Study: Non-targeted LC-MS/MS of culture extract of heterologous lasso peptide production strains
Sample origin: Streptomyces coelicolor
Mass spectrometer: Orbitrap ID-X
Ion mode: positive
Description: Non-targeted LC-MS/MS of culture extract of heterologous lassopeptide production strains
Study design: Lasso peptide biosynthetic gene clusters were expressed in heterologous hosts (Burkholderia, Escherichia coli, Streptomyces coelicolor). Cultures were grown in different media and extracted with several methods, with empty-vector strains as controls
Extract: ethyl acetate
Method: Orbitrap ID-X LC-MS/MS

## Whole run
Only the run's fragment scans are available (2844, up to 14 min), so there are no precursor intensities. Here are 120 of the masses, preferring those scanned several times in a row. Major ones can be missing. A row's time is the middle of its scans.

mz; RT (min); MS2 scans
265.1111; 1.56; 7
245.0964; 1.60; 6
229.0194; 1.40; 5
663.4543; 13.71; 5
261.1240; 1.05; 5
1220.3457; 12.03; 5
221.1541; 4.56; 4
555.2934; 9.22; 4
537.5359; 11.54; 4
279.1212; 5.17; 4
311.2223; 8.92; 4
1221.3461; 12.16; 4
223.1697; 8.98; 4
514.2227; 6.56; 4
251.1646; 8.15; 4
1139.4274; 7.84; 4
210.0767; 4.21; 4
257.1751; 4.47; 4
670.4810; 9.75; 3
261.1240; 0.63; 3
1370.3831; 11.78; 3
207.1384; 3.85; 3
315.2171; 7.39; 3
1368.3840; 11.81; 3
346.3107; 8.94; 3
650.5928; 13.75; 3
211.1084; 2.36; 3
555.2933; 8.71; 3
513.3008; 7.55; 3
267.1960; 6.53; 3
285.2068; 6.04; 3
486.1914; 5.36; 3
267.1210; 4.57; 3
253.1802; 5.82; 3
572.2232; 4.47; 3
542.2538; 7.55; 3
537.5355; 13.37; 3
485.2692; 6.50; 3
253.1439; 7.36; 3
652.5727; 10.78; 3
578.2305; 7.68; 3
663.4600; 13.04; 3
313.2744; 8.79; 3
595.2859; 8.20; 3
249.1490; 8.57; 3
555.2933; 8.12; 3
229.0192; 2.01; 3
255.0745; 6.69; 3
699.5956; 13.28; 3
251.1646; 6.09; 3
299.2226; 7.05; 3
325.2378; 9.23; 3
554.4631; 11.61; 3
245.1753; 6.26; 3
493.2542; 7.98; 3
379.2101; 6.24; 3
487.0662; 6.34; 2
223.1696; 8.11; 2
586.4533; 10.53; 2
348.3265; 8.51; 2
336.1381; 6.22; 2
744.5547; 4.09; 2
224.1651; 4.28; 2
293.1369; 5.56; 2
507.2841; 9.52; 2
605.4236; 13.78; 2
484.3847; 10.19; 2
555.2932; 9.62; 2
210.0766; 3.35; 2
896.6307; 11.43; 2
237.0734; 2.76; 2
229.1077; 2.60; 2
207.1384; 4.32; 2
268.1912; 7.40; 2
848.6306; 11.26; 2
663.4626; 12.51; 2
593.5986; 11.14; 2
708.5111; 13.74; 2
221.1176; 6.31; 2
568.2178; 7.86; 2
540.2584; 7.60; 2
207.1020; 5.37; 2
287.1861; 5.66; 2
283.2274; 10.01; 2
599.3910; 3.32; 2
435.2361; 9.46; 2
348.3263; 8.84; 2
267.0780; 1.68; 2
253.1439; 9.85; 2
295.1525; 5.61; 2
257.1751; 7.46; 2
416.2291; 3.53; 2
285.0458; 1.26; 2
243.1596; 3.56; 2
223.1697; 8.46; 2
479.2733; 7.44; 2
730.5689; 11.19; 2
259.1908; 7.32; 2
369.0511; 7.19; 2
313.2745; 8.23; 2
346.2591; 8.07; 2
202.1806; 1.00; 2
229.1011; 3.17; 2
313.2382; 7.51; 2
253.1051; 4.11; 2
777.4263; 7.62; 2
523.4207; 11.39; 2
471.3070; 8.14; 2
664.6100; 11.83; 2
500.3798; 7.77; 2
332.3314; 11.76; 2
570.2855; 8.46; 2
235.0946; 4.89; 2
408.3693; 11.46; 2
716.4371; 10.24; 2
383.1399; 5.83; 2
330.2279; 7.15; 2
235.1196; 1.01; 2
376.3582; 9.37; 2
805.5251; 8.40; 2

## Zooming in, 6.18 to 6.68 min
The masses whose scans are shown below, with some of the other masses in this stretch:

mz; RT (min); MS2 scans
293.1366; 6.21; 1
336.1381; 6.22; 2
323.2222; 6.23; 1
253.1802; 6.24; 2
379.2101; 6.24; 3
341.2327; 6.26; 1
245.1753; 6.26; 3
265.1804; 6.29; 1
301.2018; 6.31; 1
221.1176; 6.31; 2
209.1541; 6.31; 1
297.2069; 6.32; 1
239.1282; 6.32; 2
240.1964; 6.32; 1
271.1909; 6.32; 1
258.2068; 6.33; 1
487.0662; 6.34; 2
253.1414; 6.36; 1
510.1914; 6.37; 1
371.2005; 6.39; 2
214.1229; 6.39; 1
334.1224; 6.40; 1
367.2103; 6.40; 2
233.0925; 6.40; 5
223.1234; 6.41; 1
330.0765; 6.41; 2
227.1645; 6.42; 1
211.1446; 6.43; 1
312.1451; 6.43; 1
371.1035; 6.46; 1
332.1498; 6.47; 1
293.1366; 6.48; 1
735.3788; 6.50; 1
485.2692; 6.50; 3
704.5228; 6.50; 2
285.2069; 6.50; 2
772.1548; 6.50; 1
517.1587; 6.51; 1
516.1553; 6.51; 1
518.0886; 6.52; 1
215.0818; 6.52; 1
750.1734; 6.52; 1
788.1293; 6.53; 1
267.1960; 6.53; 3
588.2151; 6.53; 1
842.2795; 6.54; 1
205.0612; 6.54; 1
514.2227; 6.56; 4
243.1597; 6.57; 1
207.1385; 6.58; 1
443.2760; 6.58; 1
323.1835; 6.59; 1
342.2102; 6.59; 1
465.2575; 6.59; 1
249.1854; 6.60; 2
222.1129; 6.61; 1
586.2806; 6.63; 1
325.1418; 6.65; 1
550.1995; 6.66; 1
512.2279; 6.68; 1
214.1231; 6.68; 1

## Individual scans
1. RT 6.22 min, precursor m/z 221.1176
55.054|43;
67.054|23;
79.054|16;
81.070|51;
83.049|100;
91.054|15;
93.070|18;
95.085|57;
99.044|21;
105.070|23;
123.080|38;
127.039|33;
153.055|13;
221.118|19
The ion is C13H17O3+. Estimated probability 1.00.
Peak assignments: 55.054 C4H7+; 67.054 C5H7+; 79.054 C6H7+; 81.070 C6H9+; 83.049 C5H7O+; 91.054 C7H7+; 93.070 C7H9+; 95.085 C7H11+; 99.044 C5H7O2+; 105.070 C8H9+; 123.080 C8H11O+; 127.039 C6H7O3+; 153.055 C8H9O3+; 221.118 C13H17O3+ precursor

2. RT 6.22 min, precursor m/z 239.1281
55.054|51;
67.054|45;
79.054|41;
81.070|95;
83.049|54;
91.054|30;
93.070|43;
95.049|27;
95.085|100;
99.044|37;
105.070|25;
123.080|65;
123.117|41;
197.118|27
Likely formula C13H18O4 ([M+H]+, ion C13H19O4+). Estimated probability 0.94.
Peak assignments: 55.054 C4H7+; 67.054 C5H7+; 79.054 C6H7+; 81.070 C6H9+; 83.049 C5H7O+; 91.054 C7H7+; 93.070 C7H9+; 95.049 C6H7O+; 95.085 C7H11+; 99.044 C5H7O2+; 105.070 C8H9+; 123.080 C8H11O+; 123.117 C9H15+; 197.118 C11H17O3+

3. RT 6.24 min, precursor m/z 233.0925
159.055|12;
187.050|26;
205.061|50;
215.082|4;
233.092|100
[M+H]+ of C12H12N2O3; best candidate, uncertain: nalidixic acid, CCn1cc(C(=O)O)c(=O)c2ccc(C)nc21. Estimated probability 0.66. Class: Diazanaphthalenes.
Peak assignments: 159.055 C9H7N2O+; 187.050 C10H7N2O2+; 205.061 C10H9N2O3+; 215.082 C12H11N2O2+; 233.092 C12H13N2O3+ precursor
Chance of each structure for C12H12N2O3 [M+H]+: nalidixic acid, CCn1cc(C(=O)O)c(=O)c2ccc(C)nc21, p=0.66; not listed, p=0.34

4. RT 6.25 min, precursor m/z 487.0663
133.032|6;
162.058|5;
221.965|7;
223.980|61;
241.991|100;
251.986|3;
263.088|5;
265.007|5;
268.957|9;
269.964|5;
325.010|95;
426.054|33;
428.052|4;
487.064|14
Tentative formulas, best first: C18H19N2O12S+, score 0.22. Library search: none.

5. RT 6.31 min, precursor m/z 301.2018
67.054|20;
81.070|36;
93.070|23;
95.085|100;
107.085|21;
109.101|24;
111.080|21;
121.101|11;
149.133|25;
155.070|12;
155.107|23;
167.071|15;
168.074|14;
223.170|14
The ion is C16H29O5+. Estimated probability 0.99.
Peak assignments: 67.054 C5H7+; 81.070 C6H9+; 93.070 C7H9+; 95.085 C7H11+; 107.085 C8H11+; 109.101 C8H13+; 111.080 C7H11O+; 121.101 C9H13+; 149.133 C11H17+; 155.070 C8H11O3+; 155.107 C9H15O2+

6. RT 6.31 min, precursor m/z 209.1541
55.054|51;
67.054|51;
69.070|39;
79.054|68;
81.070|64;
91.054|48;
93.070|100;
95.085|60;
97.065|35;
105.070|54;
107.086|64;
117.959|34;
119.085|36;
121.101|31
The ion is best explained as C13H21O2+.
Peak assignments: 55.054 C4H7+; 67.054 C5H7+; 69.070 C5H9+; 79.054 C6H7+; 81.070 C6H9+; 91.054 C7H7+; 93.070 C7H9+; 95.085 C7H11+; 97.065 C6H9O+; 105.070 C8H9+; 107.086 C8H11+; 119.085 C9H11+; 121.101 C9H13+

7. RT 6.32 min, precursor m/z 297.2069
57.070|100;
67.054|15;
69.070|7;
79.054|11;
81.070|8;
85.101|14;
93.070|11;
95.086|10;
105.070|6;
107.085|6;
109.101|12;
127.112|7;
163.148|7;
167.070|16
Likely formula C17H28O4 ([M+H]+, ion C17H29O4+). Estimated probability 0.72.
Peak assignments: 57.070 C4H9+; 67.054 C5H7+; 69.070 C5H9+; 79.054 C6H7+; 81.070 C6H9+; 85.101 C6H13+; 93.070 C7H9+; 95.086 C7H11+; 105.070 C8H9+; 107.085 C8H11+; 109.101 C8H13+; 127.112 C8H15O+; 163.148 C12H19+; 167.070 C9H11O3+

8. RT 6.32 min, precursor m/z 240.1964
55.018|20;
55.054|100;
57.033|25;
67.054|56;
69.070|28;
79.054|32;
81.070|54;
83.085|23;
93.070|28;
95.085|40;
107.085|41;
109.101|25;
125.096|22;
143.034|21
Ion formula probably C14H26NO2+. Estimated probability 0.84.
Peak assignments: 55.018 C3H3O+; 55.054 C4H7+; 57.033 C3H5O+; 67.054 C5H7+; 69.070 C5H9+; 79.054 C6H7+; 81.070 C6H9+; 83.085 C6H11+; 93.070 C7H9+; 95.085 C7H11+; 107.085 C8H11+; 109.101 C8H13+; 125.096 C8H13O+

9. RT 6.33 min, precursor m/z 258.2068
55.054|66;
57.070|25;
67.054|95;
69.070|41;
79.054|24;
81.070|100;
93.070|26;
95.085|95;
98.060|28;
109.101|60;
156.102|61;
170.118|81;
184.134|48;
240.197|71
Likely formula C14H27NO3 ([M+H]+, ion C14H28NO3+). Estimated probability 0.84.
Peak assignments: 55.054 C4H7+; 57.070 C4H9+; 67.054 C5H7+; 69.070 C5H9+; 79.054 C6H7+; 81.070 C6H9+; 93.070 C7H9+; 95.085 C7H11+; 98.060 C5H8NO+; 109.101 C8H13+; 156.102 C8H14NO2+; 170.118 C9H16NO2+; 184.134 C10H18NO2+; 240.197 C14H26NO2+

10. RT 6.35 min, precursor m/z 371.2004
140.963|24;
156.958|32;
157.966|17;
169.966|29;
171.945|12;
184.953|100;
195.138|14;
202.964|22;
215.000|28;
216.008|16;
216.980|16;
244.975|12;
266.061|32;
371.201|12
No formula scored well. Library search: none.

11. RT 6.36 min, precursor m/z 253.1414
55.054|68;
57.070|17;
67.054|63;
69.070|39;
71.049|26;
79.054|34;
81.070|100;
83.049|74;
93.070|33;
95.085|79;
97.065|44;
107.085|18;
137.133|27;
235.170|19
Ion formula probably C12H22NaO4+. The call may need more than this one scan. Estimated probability 0.79.
Peak assignments: 55.054 C4H7+; 57.070 C4H9+; 67.054 C5H7+; 69.070 C5H9+; 71.049 C4H7O+; 79.054 C6H7+; 81.070 C6H9+; 83.049 C5H7O+; 93.070 C7H9+; 95.085 C7H11+; 97.065 C6H9O+; 107.085 C8H11+; 137.133 C10H17+

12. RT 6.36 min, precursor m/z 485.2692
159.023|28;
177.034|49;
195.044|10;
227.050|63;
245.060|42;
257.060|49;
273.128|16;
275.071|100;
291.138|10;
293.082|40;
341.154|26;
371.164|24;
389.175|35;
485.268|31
Tentative formulas, best first: C32H37O4+, score 0.76. Assuming C32H37O4+: fragment formulas: 389.175 C25H25O4+, 371.164 C25H23O3+, 341.154 C24H21O2+, 293.082 C18H13O4+, 291.138 C20H19O2+, 275.071 C18H11O3+, 273.128 C20H17O+, 245.060 C17H9O2+, 195.044 C13H7O2+. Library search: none.

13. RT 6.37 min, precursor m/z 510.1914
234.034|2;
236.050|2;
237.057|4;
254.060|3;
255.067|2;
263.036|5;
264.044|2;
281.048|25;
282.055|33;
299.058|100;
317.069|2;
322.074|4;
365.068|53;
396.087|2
Tentative formulas, best first: C23H32N3O8S+, score 0.32. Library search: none.

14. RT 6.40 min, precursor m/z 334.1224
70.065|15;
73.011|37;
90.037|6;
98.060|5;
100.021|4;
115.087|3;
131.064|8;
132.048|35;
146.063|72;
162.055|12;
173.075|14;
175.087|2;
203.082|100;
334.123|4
Likely formula C16H19N3O3S ([M+H]+, ion C16H20N3O3S+). Estimated probability 0.73.
Peak assignments: 70.065 C4H8N+; 73.011 C3H5S+; 90.037 C3H8NS+; 98.060 C5H8NO+; 131.064 C5H11N2S+; 132.048 C5H10NOS+; 146.063 C6H12NOS+; 162.055 C9H8NO2+; 173.075 C7H13N2OS+; 203.082 C11H11N2O2+; 334.123 C16H20N3O3S+ precursor

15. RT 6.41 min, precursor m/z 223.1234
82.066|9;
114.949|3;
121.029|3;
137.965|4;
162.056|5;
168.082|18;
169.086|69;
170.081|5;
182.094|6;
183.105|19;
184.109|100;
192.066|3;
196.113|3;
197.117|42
Ion formula probably C15H15N2+. The call may need more than this one scan. Much of the strong signal is not assigned to this ion.

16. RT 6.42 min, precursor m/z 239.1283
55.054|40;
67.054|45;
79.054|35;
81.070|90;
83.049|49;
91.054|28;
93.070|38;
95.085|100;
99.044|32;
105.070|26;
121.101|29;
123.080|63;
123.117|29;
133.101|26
Likely formula C13H18O4 ([M+H]+, ion C13H19O4+). Estimated probability 0.94.
Peak assignments: 55.054 C4H7+; 67.054 C5H7+; 79.054 C6H7+; 81.070 C6H9+; 83.049 C5H7O+; 91.054 C7H7+; 93.070 C7H9+; 95.085 C7H11+; 99.044 C5H7O2+; 105.070 C8H9+; 121.101 C9H13+; 123.080 C8H11O+; 123.117 C9H15+; 133.101 C10H13+

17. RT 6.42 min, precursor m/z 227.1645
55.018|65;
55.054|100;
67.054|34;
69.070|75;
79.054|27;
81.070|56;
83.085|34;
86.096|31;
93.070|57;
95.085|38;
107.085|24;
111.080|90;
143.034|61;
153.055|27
By mass alone: 111.080 C7H11O+, 107.085 C8H11+, 95.085 C7H11+, 93.070 C7H9+, 83.085 C6H11+, 81.070 C6H9+, 79.054 C6H7+, 69.070 C5H9+, 67.054 C5H7+, 55.054 C4H7+, 55.018 C3H3O+. No formula scored well. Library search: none.

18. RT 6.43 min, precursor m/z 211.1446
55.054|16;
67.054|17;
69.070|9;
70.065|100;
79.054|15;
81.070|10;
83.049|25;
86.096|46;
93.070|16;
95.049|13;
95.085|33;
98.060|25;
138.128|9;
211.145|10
[M+H]+ of C11H18N2O2; a weak lead is Cyclo(proline-leucine), CC(C)CC1NC(=O)C2CCCN2C1=O or something close to it. Estimated probability 0.61. Class: Carboxylic acids and derivatives.
Peak assignments: 55.054 C4H7+; 67.054 C5H7+; 69.070 C5H9+; 70.065 C4H8N+; 79.054 C6H7+; 81.070 C6H9+; 83.049 C5H7O+; 86.096 C5H12N+; 93.070 C7H9+; 95.049 C6H7O+; 95.085 C7H11+; 98.060 C5H8NO+; 138.128 C9H16N+; 211.145 C11H19N2O2+ precursor

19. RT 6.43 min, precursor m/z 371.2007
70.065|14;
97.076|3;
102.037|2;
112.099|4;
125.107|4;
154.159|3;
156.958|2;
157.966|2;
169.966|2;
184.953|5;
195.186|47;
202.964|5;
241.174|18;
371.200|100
By mass alone: 154.159 C10H20N+, 125.107 C7H13N2+, 97.076 C5H9N2+, 70.065 C4H8N+. Possible markers: 70.065 (proline immonium). Tentative formulas, best first: C18H31N2O4S+, score 0.17. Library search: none.

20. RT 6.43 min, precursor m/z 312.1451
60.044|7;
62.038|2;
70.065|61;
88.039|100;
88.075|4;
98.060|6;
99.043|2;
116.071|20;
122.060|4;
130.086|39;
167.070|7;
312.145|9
Likely formula C15H21NO6 ([M+H]+, ion C15H22NO6+). Estimated probability 0.79. Class: Carboxylic acids and derivatives.
Peak assignments: 60.044 C2H6NO+; 70.065 C4H8N+; 88.039 C3H6NO2+; 98.060 C5H8NO+; 116.071 C5H10NO2+; 130.086 C6H12NO2+; 167.070 C9H11O3+; 312.145 C15H22NO6+ precursor

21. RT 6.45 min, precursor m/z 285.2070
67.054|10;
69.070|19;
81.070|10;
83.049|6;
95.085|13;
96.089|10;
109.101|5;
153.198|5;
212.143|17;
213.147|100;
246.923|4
Ion formula probably C16H29O4+.

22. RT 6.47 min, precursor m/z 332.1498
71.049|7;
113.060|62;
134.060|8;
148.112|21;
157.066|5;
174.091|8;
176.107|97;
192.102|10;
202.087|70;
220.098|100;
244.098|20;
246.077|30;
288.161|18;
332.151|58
Likely formula C18H21NO5 ([M+H]+, ion C18H22NO5+). Estimated probability 0.86.
Peak assignments: 71.049 C4H7O+; 113.060 C6H9O2+; 134.060 C8H8NO+; 148.112 C10H14N+; 174.091 C11H12NO+; 176.107 C11H14NO+; 192.102 C11H14NO2+; 202.087 C12H12NO2+; 220.098 C12H14NO3+; 332.151 C18H22NO5+ precursor

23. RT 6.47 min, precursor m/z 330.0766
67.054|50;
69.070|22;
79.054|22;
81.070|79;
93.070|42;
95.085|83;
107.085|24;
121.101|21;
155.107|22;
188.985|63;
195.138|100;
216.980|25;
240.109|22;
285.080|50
By mass alone: 155.107 C9H15O2+, 121.101 C9H13+, 107.085 C8H11+, 95.085 C7H11+, 93.070 C7H9+, 81.070 C6H9+, 79.054 C6H7+, 69.070 C5H9+, 67.054 C5H7+. No formula scored well. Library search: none.

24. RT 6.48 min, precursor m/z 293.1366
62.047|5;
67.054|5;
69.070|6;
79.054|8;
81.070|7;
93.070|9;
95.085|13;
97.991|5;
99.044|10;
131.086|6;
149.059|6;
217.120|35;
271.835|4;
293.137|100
The ion is C14H22NaO5+. Another ion of the same compound would help confirm this. Estimated probability 0.96.
Peak assignments: 67.054 C5H7+; 69.070 C5H9+; 79.054 C6H7+; 81.070 C6H9+; 93.070 C7H9+; 95.085 C7H11+; 99.044 C5H7O2+; 131.086 C10H11+; 149.059 C9H9O2+; 217.120 C12H18NaO2+; 293.137 C14H22NaO5+ precursor

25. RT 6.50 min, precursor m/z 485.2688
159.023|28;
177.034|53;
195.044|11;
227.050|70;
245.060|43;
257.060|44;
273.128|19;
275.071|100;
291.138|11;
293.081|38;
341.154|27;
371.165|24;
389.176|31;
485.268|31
Tentative formulas, best first: C32H37O4+, score 0.67. Assuming C32H37O4+: assigned ions: 389.176 C25H25O4+, 371.165 C25H23O3+, 341.154 C24H21O2+, 293.081 C18H13O4+, 291.138 C20H19O2+, 275.071 C18H11O3+, 273.128 C20H17O+, 245.060 C17H9O2+, 195.044 C13H7O2+. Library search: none.

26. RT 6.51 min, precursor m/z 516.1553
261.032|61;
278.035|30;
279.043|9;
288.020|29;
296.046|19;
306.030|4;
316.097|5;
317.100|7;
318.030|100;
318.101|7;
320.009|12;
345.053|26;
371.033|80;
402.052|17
Formula C17H24F3N5O10 ([M+H]+), rings plus double bonds: 7. No structure assigned.
Peak assignments: 345.053 C10H12F3N2O8+; 371.033 C11H10F3N2O9+

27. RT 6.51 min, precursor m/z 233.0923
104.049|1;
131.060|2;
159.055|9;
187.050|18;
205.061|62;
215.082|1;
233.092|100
nalidixic acid, C12H12N2O3, [M+H]+, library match (level 2). SMILES CCn1cc(C(=O)O)c(=O)c2ccc(C)nc21 A positional isomer or stereoisomer could give the same spectrum. Belongs to Diazanaphthalenes.
Peak assignments: 104.049 C7H6N+; 131.060 C8H7N2+; 159.055 C9H7N2O+; 187.050 C10H7N2O2+; 205.061 C10H9N2O3+; 215.082 C12H11N2O2+; 233.092 C12H13N2O3+ precursor

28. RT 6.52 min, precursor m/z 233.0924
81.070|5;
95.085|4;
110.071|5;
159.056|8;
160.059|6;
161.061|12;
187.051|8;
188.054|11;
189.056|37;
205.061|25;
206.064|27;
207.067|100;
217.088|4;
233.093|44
The ion is C12H13N2O3+. This scan alone may not settle the call. Much of the strong signal is not assigned to this ion.

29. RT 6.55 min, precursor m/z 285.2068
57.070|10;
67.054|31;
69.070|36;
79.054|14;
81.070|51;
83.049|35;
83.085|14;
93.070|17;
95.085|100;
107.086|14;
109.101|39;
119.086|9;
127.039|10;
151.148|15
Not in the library, but it fragments like FA 20:3;O2 offset by -54.0470 = -C4H6. That gives C16H28O4 ([M+H]+). The link is tentative.
Peak assignments: 57.070 C4H9+; 67.054 C5H7+; 69.070 C5H9+; 79.054 C6H7+; 81.070 C6H9+; 83.085 C6H11+; 93.070 C7H9+; 95.085 C7H11+; 107.086 C8H11+; 109.101 C8H13+; 119.086 C9H11+

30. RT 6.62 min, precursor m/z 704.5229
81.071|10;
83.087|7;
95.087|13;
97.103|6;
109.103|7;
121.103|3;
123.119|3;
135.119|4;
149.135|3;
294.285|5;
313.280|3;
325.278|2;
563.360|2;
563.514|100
The ion is C38H75NO8P+. Estimated probability 0.91. Class: Glycerophospholipids.
Peak assignments: 563.514 C33H72O4P+

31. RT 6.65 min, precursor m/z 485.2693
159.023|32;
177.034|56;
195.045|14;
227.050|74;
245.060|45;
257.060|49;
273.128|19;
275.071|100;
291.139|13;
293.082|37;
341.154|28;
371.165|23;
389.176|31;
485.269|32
Tentative formulas, best first: C32H37O4+, score 0.76. Assuming C32H37O4+: fragment formulas: 389.176 C25H25O4+, 371.165 C25H23O3+, 341.154 C24H21O2+, 293.082 C18H13O4+, 275.071 C18H11O3+, 273.128 C20H17O+, 245.060 C17H9O2+, 195.045 C13H7O2+. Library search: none.

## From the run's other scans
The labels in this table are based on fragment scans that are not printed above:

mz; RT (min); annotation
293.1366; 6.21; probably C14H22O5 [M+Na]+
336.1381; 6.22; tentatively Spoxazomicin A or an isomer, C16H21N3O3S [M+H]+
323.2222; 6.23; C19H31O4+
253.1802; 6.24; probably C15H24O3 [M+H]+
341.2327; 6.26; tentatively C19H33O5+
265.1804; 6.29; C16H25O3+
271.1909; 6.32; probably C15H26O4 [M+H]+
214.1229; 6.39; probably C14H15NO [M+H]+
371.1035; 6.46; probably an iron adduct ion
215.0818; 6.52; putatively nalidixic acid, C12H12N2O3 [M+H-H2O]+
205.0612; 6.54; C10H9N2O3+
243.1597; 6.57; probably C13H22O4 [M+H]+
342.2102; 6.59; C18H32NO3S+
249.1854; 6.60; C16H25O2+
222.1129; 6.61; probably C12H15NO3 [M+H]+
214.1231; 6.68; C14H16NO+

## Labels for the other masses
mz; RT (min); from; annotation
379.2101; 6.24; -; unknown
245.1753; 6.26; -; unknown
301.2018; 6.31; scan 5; C16H29O5+
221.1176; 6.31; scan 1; C13H17O3+
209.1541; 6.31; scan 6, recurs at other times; C13H21O2+ (perhaps background, or a peak's tail)
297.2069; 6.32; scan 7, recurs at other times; probably C17H28O4 [M+H]+ (perhaps background, or a peak's tail)
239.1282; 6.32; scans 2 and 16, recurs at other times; probably C13H18O4 [M+H]+ (perhaps background, or a peak's tail)
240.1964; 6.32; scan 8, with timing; probably [M+H-H2O]+ of the molecule that gives 258.2068 (C14H27NO3)
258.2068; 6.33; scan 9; probably C14H27NO3 [M+H]+
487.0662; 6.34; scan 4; unknown
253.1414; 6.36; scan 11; tentatively C12H22NaO4+
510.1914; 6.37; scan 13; unknown
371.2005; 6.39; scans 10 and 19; unknown
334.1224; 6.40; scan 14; probably C16H19N3O3S [M+H]+
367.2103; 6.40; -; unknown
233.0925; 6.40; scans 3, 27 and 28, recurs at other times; putatively nalidixic acid, C12H12N2O3 [M+H]+ (perhaps background, or a peak's tail)
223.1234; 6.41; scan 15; tentatively C15H15N2+ (the spectrum may be mixed)
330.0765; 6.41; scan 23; unknown
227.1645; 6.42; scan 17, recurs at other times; unknown (perhaps background, or a peak's tail)
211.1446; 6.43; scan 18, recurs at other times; tentatively Cyclo(proline-leucine) or an isomer, C11H18N2O2 [M+H]+ (perhaps background, or a peak's tail)
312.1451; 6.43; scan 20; probably C15H21NO6 [M+H]+
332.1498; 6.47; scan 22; probably C18H21NO5 [M+H]+
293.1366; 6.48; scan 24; probably C14H22NaO5+
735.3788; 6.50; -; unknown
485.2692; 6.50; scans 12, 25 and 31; unknown
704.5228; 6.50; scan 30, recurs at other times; C38H75NO8P+ (perhaps background, or a peak's tail)
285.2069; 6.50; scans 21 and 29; probably C16H28O4 [M+H]+
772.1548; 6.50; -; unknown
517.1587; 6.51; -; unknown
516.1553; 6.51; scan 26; probably C17H24F3N5O10 [M+H]+
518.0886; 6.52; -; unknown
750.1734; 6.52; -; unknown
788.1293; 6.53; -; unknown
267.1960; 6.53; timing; probably [M+H-H2O]+ of the molecule that gives 285.2069 (C16H28O4)
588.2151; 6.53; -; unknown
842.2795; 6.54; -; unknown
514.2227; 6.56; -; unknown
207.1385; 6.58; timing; probably [M+H-2H2O]+ of the molecule that gives 243.1597 (C13H22O4)
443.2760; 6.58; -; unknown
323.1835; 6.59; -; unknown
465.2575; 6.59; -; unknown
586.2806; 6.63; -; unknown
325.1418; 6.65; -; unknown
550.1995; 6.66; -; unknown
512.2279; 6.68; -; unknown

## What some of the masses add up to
- At 6.33 min, 2 masses probably come from one molecule, C14H27NO3: 258.2068 [M+H]+ and 240.1964 [M+H-H2O]+.
- At 6.50 min, 2 masses probably come from one molecule, C16H28O4: 285.2069 [M+H]+ and 267.1960 [M+H-H2O]+.
- At 6.57 min, 2 masses probably come from one molecule, C13H22O4: 243.1597 [M+H]+ and 207.1385 [M+H-2H2O]+.